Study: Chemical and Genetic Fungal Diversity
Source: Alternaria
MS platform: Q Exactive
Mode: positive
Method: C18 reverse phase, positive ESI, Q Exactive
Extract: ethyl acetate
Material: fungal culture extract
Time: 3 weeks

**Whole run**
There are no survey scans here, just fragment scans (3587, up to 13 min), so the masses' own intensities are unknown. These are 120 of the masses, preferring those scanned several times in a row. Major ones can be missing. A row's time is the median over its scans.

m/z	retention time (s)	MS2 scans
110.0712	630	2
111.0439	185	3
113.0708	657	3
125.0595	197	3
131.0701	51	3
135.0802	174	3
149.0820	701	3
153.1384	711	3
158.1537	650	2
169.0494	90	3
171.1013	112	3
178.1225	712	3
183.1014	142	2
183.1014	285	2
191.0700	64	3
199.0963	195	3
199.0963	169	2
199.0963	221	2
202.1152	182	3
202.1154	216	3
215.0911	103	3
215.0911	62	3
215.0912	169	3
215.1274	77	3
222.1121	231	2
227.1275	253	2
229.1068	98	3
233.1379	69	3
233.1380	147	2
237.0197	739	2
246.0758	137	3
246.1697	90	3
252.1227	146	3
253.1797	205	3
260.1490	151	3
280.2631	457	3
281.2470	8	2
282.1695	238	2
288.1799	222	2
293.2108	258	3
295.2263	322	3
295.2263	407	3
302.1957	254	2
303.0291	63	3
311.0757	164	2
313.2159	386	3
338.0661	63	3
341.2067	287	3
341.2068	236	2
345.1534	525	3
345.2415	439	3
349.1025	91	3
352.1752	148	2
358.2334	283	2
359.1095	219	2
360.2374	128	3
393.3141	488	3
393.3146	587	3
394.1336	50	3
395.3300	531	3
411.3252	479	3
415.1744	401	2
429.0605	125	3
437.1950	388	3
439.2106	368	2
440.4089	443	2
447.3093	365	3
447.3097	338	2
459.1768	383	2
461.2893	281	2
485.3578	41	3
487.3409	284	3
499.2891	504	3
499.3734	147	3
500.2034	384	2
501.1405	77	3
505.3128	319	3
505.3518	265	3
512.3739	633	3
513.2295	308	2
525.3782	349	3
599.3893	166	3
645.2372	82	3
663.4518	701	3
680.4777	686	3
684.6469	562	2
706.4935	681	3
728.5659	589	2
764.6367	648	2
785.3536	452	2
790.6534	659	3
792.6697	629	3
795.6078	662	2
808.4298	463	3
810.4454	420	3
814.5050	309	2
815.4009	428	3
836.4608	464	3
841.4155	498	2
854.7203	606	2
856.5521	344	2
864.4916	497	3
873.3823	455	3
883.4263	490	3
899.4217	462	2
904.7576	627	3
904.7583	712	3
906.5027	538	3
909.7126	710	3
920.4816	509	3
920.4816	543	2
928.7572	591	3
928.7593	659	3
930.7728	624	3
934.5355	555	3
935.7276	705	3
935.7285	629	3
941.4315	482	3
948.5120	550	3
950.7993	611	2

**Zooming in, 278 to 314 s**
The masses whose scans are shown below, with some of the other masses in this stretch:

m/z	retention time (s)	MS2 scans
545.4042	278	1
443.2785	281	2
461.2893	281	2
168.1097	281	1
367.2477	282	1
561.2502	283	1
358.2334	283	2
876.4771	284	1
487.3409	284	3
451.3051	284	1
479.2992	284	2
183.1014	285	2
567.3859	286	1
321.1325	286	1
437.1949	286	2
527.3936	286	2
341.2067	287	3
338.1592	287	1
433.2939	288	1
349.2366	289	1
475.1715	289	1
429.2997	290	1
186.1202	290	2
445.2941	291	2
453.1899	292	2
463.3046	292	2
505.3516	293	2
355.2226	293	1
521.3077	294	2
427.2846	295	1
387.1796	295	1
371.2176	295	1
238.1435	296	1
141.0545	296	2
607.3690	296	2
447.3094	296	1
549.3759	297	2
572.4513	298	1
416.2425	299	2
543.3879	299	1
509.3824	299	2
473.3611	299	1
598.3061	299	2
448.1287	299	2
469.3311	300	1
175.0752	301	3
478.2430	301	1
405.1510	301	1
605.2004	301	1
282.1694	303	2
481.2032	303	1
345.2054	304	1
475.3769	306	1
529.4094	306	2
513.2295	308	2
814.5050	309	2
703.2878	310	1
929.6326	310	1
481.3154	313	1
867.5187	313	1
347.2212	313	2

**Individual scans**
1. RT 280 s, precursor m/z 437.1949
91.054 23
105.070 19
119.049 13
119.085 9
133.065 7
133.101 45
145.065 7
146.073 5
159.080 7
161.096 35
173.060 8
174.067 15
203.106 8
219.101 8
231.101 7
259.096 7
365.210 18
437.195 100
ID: Formula candidates: C26H29O6+, score 0.88. Assuming C26H29O6+: peaks explained: 365.210 C24H29O3+, 259.096 C15H15O4+, 231.101 C14H15O3+, 219.101 C13H15O3+, 203.106 C13H15O2+, 173.060 C11H9O2+, 161.096 C11H13O+, 159.080 C11H11O+, 145.065 C10H9O+, 133.101 C10H13+, 133.065 C9H9O+, 119.085 C9H11+, 119.049 C8H7O+, 105.070 C8H9+, 91.054 C7H7+. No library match.

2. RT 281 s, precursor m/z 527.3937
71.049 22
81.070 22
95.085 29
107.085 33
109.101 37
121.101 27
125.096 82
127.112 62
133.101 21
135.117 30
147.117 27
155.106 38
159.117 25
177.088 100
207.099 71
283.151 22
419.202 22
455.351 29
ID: Likely formula C30H54O7 ([M+H]+, ion C30H55O7+).
Annotated peaks: 455.351 C30H47O3+; 159.117 C12H15+; 155.106 C9H15O2+; 147.117 C11H15+; 135.117 C10H15+; 133.101 C10H13+; 127.112 C8H15O+; 125.096 C8H13O+; 109.101 C8H13+; 107.085 C8H11+; 95.085 C7H11+; 81.070 C6H9+; 71.049 C4H7O+

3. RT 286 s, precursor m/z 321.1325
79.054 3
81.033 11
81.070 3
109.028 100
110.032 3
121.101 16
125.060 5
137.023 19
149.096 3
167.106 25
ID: Ion formula C17H21O6+; adduct and structure open.
Annotated peaks: 167.106 C10H15O2+; 137.023 C7H5O3+; 125.060 C7H9O2+; 109.028 C6H5O2+; 81.033 C5H5O+

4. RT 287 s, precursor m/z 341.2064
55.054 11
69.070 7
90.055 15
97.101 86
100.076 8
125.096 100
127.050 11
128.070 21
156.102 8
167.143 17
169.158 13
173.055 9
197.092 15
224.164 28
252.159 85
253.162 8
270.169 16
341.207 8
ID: Tentative composition C17H29N2O5+.
Annotated peaks: 341.207 C17H29N2O5+ (precursor); 270.169 C14H24NO4+; 252.159 C14H22NO3+; 224.164 C13H22NO2+; 197.092 C9H13N2O3+; 173.055 C6H9N2O4+; 169.158 C11H21O+; 167.143 C11H19O+; 156.102 C8H14NO2+; 128.070 C6H10NO2+; 127.050 C5H7N2O2+; 125.096 C8H13O+; 100.076 C5H10NO+; 97.101 C7H13+; 90.055 C3H8NO2+; 69.070 C5H9+; 55.054 C4H7+

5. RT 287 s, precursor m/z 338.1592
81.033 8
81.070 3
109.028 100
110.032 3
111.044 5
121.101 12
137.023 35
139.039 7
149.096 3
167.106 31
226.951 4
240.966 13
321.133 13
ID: Likely formula C17H20O6 ([M+NH4]+, ion C17H24NO6+).
Annotated peaks: 321.133 C17H21O6+; 167.106 C10H15O2+; 139.039 C7H7O3+; 137.023 C7H5O3+; 111.044 C6H7O2+; 109.028 C6H5O2+; 81.033 C5H5O+

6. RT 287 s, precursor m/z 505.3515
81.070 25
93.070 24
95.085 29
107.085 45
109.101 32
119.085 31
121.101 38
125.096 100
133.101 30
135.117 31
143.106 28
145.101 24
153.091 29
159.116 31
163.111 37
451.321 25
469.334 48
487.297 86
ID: Ion formula C30H49O6+; adduct and structure open.
Annotated peaks: 451.321 C30H43O3+; 163.111 C11H15O+; 159.116 C12H15+; 153.091 C9H13O2+; 145.101 C11H13+; 143.106 C8H15O2+; 135.117 C10H15+; 133.101 C10H13+; 125.096 C8H13O+; 119.085 C9H11+; 109.101 C8H13+; 107.085 C8H11+; 95.085 C7H11+; 93.070 C7H9+; 81.070 C6H9+

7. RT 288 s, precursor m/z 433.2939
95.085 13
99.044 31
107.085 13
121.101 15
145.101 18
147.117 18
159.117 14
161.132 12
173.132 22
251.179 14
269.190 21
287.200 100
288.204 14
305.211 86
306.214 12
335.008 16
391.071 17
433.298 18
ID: Ion formula C26H41O5+; adduct and structure open.
Annotated peaks: 433.298 C26H41O5+ (precursor); 305.211 C19H29O3+; 287.200 C19H27O2+; 269.190 C19H25O+; 173.132 C13H17+; 161.132 C12H17+; 159.117 C12H15+; 147.117 C11H15+; 145.101 C11H13+; 107.085 C8H11+; 99.044 C5H7O2+; 95.085 C7H11+

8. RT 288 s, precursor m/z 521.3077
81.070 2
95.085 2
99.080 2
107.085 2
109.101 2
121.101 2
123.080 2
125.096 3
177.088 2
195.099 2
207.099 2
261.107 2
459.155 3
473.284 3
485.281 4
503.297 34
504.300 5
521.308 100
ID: Likely formula C27H46O8 ([M+Na]+, ion C27H46NaO8+).
Annotated peaks: 521.308 C27H46NaO8+ (precursor); 503.297 C27H44NaO7+; 207.099 C10H16NaO3+; 195.099 C9H16NaO3+; 177.088 C9H14NaO2+; 125.096 C8H13O+; 123.080 C8H11O+; 109.101 C8H13+; 107.085 C8H11+; 99.080 C6H11O+; 95.085 C7H11+; 81.070 C6H9+

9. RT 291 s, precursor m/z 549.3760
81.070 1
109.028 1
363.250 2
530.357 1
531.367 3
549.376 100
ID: Tentative composition C30H54NaO7+.
Annotated peaks: 549.376 C30H54NaO7+ (precursor); 363.250 C20H36NaO4+; 109.028 C6H5O2+; 81.070 C6H9+

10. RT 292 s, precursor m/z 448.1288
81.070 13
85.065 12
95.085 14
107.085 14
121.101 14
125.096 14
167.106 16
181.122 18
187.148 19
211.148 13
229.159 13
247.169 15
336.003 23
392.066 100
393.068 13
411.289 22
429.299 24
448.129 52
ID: Losses from the precursor: C4H8 to 392.066. By mass alone: 167.106 C10H15O2+, 125.096 C8H13O+, 107.085 C8H11+, 95.085 C7H11+, 85.065 C5H9O+, 81.070 C6H9+. Formula candidates: C18H28NO8P2+, score 0.12. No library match.

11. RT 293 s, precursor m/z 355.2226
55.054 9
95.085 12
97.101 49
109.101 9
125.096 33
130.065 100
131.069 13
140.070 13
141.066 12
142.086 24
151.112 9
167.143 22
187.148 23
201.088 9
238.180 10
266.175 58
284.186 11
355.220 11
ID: Tentative composition C18H31N2O5+.
Structure candidates for C18H30N2O5 [M+H]+, most likely first: CCC(C)C1OC(=O)C(C)NC(=O)CN(C)C(=O)C(C)(C)C(=O)C1C 18%; other 82%
Annotated peaks: 355.220 C18H31N2O5+ (precursor); 284.186 C15H26NO4+; 266.175 C15H24NO3+; 238.180 C14H24NO2+; 187.148 C14H19+; 167.143 C11H19O+; 151.112 C10H15O+; 142.086 C7H12NO2+; 141.066 C6H9N2O2+; 140.070 C7H10NO2+; 130.065 C9H8N+; 125.096 C8H13O+; 109.101 C8H13+; 97.101 C7H13+; 95.085 C7H11+; 55.054 C4H7+

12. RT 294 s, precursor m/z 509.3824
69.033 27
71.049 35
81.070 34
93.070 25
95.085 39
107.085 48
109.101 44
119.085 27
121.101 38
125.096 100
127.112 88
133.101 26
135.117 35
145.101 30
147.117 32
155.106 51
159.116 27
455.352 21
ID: Likely formula C30H52O6 ([M+H]+, ion C30H53O6+).
Annotated peaks: 455.352 C30H47O3+; 159.116 C12H15+; 155.106 C9H15O2+; 147.117 C11H15+; 145.101 C11H13+; 135.117 C10H15+; 133.101 C10H13+; 127.112 C8H15O+; 125.096 C8H13O+; 119.085 C9H11+; 109.101 C8H13+; 107.085 C8H11+; 95.085 C7H11+; 93.070 C7H9+; 81.070 C6H9+; 71.049 C4H7O+; 69.033 C4H5O+

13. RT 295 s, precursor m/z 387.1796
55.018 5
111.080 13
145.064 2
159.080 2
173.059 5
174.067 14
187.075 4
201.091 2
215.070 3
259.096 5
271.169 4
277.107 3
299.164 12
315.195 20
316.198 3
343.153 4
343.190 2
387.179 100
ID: Ion formula C22H27O6+; adduct and structure open.
Annotated peaks: 387.179 C22H27O6+ (precursor); 343.190 C21H27O4+; 343.153 C20H23O5+; 315.195 C20H27O3+; 299.164 C19H23O3+; 277.107 C15H17O5+; 271.169 C18H23O2+; 259.096 C15H15O4+; 215.070 C13H11O3+; 201.091 C13H13O2+; 187.075 C12H11O2+; 174.067 C11H10O2+•; 173.059 C11H9O2+; 159.080 C11H11O+; 145.064 C10H9O+; 111.080 C7H11O+; 55.018 C3H3O+

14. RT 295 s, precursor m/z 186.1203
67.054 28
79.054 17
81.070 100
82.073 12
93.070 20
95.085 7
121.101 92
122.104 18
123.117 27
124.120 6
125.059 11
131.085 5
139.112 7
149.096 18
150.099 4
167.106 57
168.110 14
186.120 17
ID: Likely formula C10H16O3 ([M+H]+, ion C10H17O3+). The selected precursor is its M+1 isotope peak.

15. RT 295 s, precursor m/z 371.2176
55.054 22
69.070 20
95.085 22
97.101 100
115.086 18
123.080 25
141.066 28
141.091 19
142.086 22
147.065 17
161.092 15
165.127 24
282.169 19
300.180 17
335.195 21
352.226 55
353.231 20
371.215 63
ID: By mass alone: 165.127 C11H17O+, 161.092 C6H13N2O3+, 147.065 C6H11O4+, 142.086 C7H12NO2+, 141.091 C8H13O2+, 141.066 C6H9N2O2+, 123.080 C8H11O+, 115.086 C5H11N2O+, 97.101 C7H13+, 95.085 C7H11+, 69.070 C5H9+, 55.054 C4H7+. Formula: undetermined. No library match.

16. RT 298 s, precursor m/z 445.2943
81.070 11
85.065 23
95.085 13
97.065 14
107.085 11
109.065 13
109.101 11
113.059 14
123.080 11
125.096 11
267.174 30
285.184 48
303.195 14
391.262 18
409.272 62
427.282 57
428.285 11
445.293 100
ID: Likely formula C27H40O5 ([M+H]+, ion C27H41O5+).
Annotated peaks: 445.293 C27H41O5+ (precursor); 409.272 C27H37O3+; 391.262 C27H35O2+; 303.195 C19H27O3+; 285.184 C19H25O2+; 267.174 C19H23O+; 125.096 C8H13O+; 123.080 C8H11O+; 113.059 C6H9O2+; 109.101 C8H13+; 109.065 C7H9O+; 107.085 C8H11+; 97.065 C6H9O+; 95.085 C7H11+; 85.065 C5H9O+; 81.070 C6H9+

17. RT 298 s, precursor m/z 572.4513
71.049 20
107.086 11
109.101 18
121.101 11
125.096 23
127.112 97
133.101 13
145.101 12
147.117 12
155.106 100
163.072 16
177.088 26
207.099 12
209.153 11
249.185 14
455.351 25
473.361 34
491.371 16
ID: Likely formula C32H58O7 ([M+NH4]+, ion C32H62NO7+).
Annotated peaks: 491.371 C30H51O5+; 473.361 C30H49O4+; 455.351 C30H47O3+; 249.185 C16H25O2+; 209.153 C13H21O2+; 155.106 C9H15O2+; 147.117 C11H15+; 145.101 C11H13+; 133.101 C10H13+; 127.112 C8H15O+; 125.096 C8H13O+; 109.101 C8H13+; 107.086 C8H11+; 71.049 C4H7O+

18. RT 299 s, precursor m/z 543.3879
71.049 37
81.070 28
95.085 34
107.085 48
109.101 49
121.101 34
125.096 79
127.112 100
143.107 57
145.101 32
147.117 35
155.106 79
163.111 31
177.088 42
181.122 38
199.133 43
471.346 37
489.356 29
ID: Tentative composition C30H55O8+.
Structure candidates for C30H54O8 [M+H]+, most likely first: CC(C)(O)C1CCC(C)(C2CCC(C)(C(O)CCC(O)C3(C)CCC(C4(C)CCC(C(C)(C)O)O4)O3)O2)O1 7%; CC(C)(O)C1CCC(C)(C(O)CCC(C)(O)C2CCC3OC(C4(C)CCC(C(C)(C)O)O4)CCC3(C)O2)O1 (in silico) 7%; other 86%
Annotated peaks: 489.356 C30H49O5+; 471.346 C30H47O4+; 199.133 C11H19O3+; 181.122 C11H17O2+; 163.111 C11H15O+; 155.106 C9H15O2+; 147.117 C11H15+; 145.101 C11H13+; 143.107 C8H15O2+; 127.112 C8H15O+; 125.096 C8H13O+; 109.101 C8H13+; 107.085 C8H11+; 95.085 C7H11+; 81.070 C6H9+; 71.049 C4H7O+

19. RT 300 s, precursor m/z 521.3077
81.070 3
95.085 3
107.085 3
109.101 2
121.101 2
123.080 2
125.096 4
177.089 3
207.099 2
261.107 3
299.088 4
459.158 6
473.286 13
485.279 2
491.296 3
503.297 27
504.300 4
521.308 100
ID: Likely formula C27H46O8 ([M+Na]+, ion C27H46NaO8+).
Annotated peaks: 521.308 C27H46NaO8+ (precursor); 503.297 C27H44NaO7+; 491.296 C26H44NaO7+; 473.286 C26H42NaO6+; 207.099 C10H16NaO3+; 177.089 C9H14NaO2+; 125.096 C8H13O+; 123.080 C8H11O+; 109.101 C8H13+; 107.085 C8H11+; 95.085 C7H11+; 81.070 C6H9+

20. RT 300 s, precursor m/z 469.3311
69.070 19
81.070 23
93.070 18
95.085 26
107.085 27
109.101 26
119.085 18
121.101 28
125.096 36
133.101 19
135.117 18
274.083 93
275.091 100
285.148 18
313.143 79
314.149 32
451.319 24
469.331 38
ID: Likely formula C30H44O4 ([M+H]+, ion C30H45O4+).
Structure candidates for C30H44O4 [M+H]+, most likely first: CC1(C(=O)O)CCC2(C)CCC3(C)C(=C2C1)CC(=O)C1C2(C)CCC(=O)C(C)(C)C2CCC13C 14%; other 86%
Annotated peaks: 469.331 C30H45O4+ (precursor); 451.319 C30H43O3+; 313.143 C19H21O4+; 285.148 C18H21O3+; 135.117 C10H15+; 133.101 C10H13+; 125.096 C8H13O+; 119.085 C9H11+; 109.101 C8H13+; 107.085 C8H11+; 95.085 C7H11+; 93.070 C7H9+; 81.070 C6H9+; 69.070 C5H9+

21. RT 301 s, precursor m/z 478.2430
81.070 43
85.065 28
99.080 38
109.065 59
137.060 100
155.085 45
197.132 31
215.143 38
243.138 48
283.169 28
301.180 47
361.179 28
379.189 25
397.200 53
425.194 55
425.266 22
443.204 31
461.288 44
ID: Likely formula C25H32O8 ([M+NH4]+, ion C25H36NO8+).
Annotated peaks: 443.204 C25H31O7+; 425.194 C25H29O6+; 397.200 C24H29O5+; 379.189 C24H27O4+; 361.179 C24H25O3+; 301.180 C19H25O3+; 283.169 C19H23O2+; 243.138 C16H19O2+; 215.143 C15H19O+; 197.132 C15H17+; 155.085 C12H11+; 137.060 C8H9O2+; 109.065 C7H9O+; 99.080 C6H11O+; 85.065 C5H9O+; 81.070 C6H9+

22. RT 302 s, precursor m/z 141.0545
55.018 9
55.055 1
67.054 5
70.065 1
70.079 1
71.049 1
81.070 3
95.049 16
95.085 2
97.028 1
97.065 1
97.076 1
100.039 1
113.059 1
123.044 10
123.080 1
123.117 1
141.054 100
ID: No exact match. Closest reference: 3,4-dihydroxyphenylglycol, OCC(O)c1ccc(O)c(O)c1 ([M+H-H2O]+ 153.0546), shifted by -12.0000 (-C). Ion formula C7H9O3+. The formula is firmer than the structure.
Annotated peaks: 141.054 C7H9O3+ (precursor); 123.044 C7H7O2+; 113.059 C6H9O2+; 97.065 C6H9O+; 97.028 C5H5O2+; 95.049 C6H7O+; 71.049 C4H7O+; 67.054 C5H7+

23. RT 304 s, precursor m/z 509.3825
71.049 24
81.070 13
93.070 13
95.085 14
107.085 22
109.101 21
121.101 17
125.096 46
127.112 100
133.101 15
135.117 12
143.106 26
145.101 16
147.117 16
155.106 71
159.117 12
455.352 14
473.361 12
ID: Likely formula C30H52O6 ([M+H]+, ion C30H53O6+). Likely class: Prenol lipids.
Annotated peaks: 473.361 C30H49O4+; 455.352 C30H47O3+; 159.117 C12H15+; 155.106 C9H15O2+; 147.117 C11H15+; 145.101 C11H13+; 143.106 C8H15O2+; 135.117 C10H15+; 133.101 C10H13+; 127.112 C8H15O+; 125.096 C8H13O+; 109.101 C8H13+; 107.085 C8H11+; 95.085 C7H11+; 93.070 C7H9+; 81.070 C6H9+; 71.049 C4H7O+

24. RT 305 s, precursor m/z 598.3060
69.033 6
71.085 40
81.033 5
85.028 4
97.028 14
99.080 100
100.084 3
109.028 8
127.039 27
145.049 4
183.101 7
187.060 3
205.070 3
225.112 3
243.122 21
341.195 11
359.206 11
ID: Likely formula C26H44O14 ([M+NH4]+, ion C26H48NO14+). Likely class: Saccharolipids.
Annotated peaks: 359.206 C18H31O7+; 341.195 C18H29O6+; 243.122 C12H19O5+; 183.101 C10H15O3+; 145.049 C6H9O4+; 127.039 C6H7O3+; 109.028 C6H5O2+; 99.080 C6H11O+; 97.028 C5H5O2+; 85.028 C4H5O2+; 81.033 C5H5O+; 71.085 C5H11+; 69.033 C4H5O+

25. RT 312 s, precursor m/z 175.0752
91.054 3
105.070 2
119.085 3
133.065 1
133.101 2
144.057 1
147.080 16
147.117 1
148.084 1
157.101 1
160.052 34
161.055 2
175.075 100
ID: Ion formula C11H11O2+; adduct and structure open.
Structure candidates for C11H10O2 [M+H]+, most likely first: 4-Methoxy-1-naphthol, COc1ccc(O)c2ccccc12 37%; 8-Methoxynaphthalene-1-ol, COc1cccc2cccc(O)c12 6%; 5-methoxynaphthalen-1-ol, COc1cccc2c(O)cccc12 6%; other 51%
Annotated peaks: 175.075 C11H11O2+ (precursor); 160.052 C10H8O2+•; 147.080 C10H11O+; 119.085 C9H11+; 105.070 C8H9+; 91.054 C7H7+

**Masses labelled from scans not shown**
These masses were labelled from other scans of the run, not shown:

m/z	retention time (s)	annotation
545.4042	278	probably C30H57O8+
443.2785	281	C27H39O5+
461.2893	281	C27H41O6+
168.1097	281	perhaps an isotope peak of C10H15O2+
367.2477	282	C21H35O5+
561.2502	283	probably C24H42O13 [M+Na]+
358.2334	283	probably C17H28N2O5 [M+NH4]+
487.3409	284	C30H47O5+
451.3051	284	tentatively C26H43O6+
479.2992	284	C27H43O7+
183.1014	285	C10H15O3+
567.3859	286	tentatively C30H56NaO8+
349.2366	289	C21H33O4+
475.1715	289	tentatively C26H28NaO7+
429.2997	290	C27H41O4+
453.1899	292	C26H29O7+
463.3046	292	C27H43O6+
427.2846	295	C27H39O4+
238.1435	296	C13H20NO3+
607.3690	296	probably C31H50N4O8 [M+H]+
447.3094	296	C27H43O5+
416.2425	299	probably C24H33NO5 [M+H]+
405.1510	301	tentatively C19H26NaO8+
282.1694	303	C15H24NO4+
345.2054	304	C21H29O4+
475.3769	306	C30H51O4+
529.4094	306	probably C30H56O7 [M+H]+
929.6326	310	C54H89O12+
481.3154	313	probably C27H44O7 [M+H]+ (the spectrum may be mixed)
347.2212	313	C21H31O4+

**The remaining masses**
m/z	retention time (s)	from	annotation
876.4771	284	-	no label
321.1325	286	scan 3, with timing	probably [M+H]+ of the molecule that gives 338.1592 (C17H20O6)
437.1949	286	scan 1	no label
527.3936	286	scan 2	probably C30H54O7 [M+H]+
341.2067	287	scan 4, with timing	probably [M+H]+ of the molecule that gives 358.2334 (C17H28N2O5)
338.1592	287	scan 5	probably C17H20O6 [M+NH4]+
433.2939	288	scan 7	C26H41O5+
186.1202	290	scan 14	perhaps an isotope peak of C10H17O3+
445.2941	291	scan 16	probably C27H40O5 [M+H]+
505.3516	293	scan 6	C30H49O6+
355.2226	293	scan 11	tentatively C18H31N2O5+
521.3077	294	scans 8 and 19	probably C27H46O8 [M+Na]+
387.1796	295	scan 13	C22H27O6+
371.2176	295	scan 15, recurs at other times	no label (perhaps background, or a peak's tail)
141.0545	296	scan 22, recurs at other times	C7H9O3+ (perhaps background, or a peak's tail)
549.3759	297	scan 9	tentatively C30H54NaO7+
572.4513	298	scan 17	probably C32H58O7 [M+NH4]+
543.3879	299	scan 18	tentatively C30H55O8+
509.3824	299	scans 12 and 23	probably C30H52O6 [M+H]+
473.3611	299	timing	probably [M+H-2H2O]+ of the molecule that gives 509.3824 (C30H52O6)
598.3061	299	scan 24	probably C26H44O14 [M+NH4]+
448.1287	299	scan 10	no label
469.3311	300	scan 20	probably C30H44O4 [M+H]+
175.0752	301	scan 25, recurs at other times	C11H11O2+ (perhaps background, or a peak's tail)
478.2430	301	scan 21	probably C25H32O8 [M+NH4]+
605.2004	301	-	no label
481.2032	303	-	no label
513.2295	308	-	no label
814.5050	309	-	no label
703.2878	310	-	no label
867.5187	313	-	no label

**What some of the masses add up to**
- At 283 s, 2 masses probably come from one molecule, C17H28N2O5: 358.2334 [M+NH4]+ and 341.2067 [M+H]+.
- At 287 s, 2 masses probably come from one molecule, C17H20O6: 338.1592 [M+NH4]+ and 321.1325 [M+H]+.
- At 299 s, 2 masses probably come from one molecule, C30H52O6: 509.3824 [M+H]+ and 473.3611 [M+H-2H2O]+.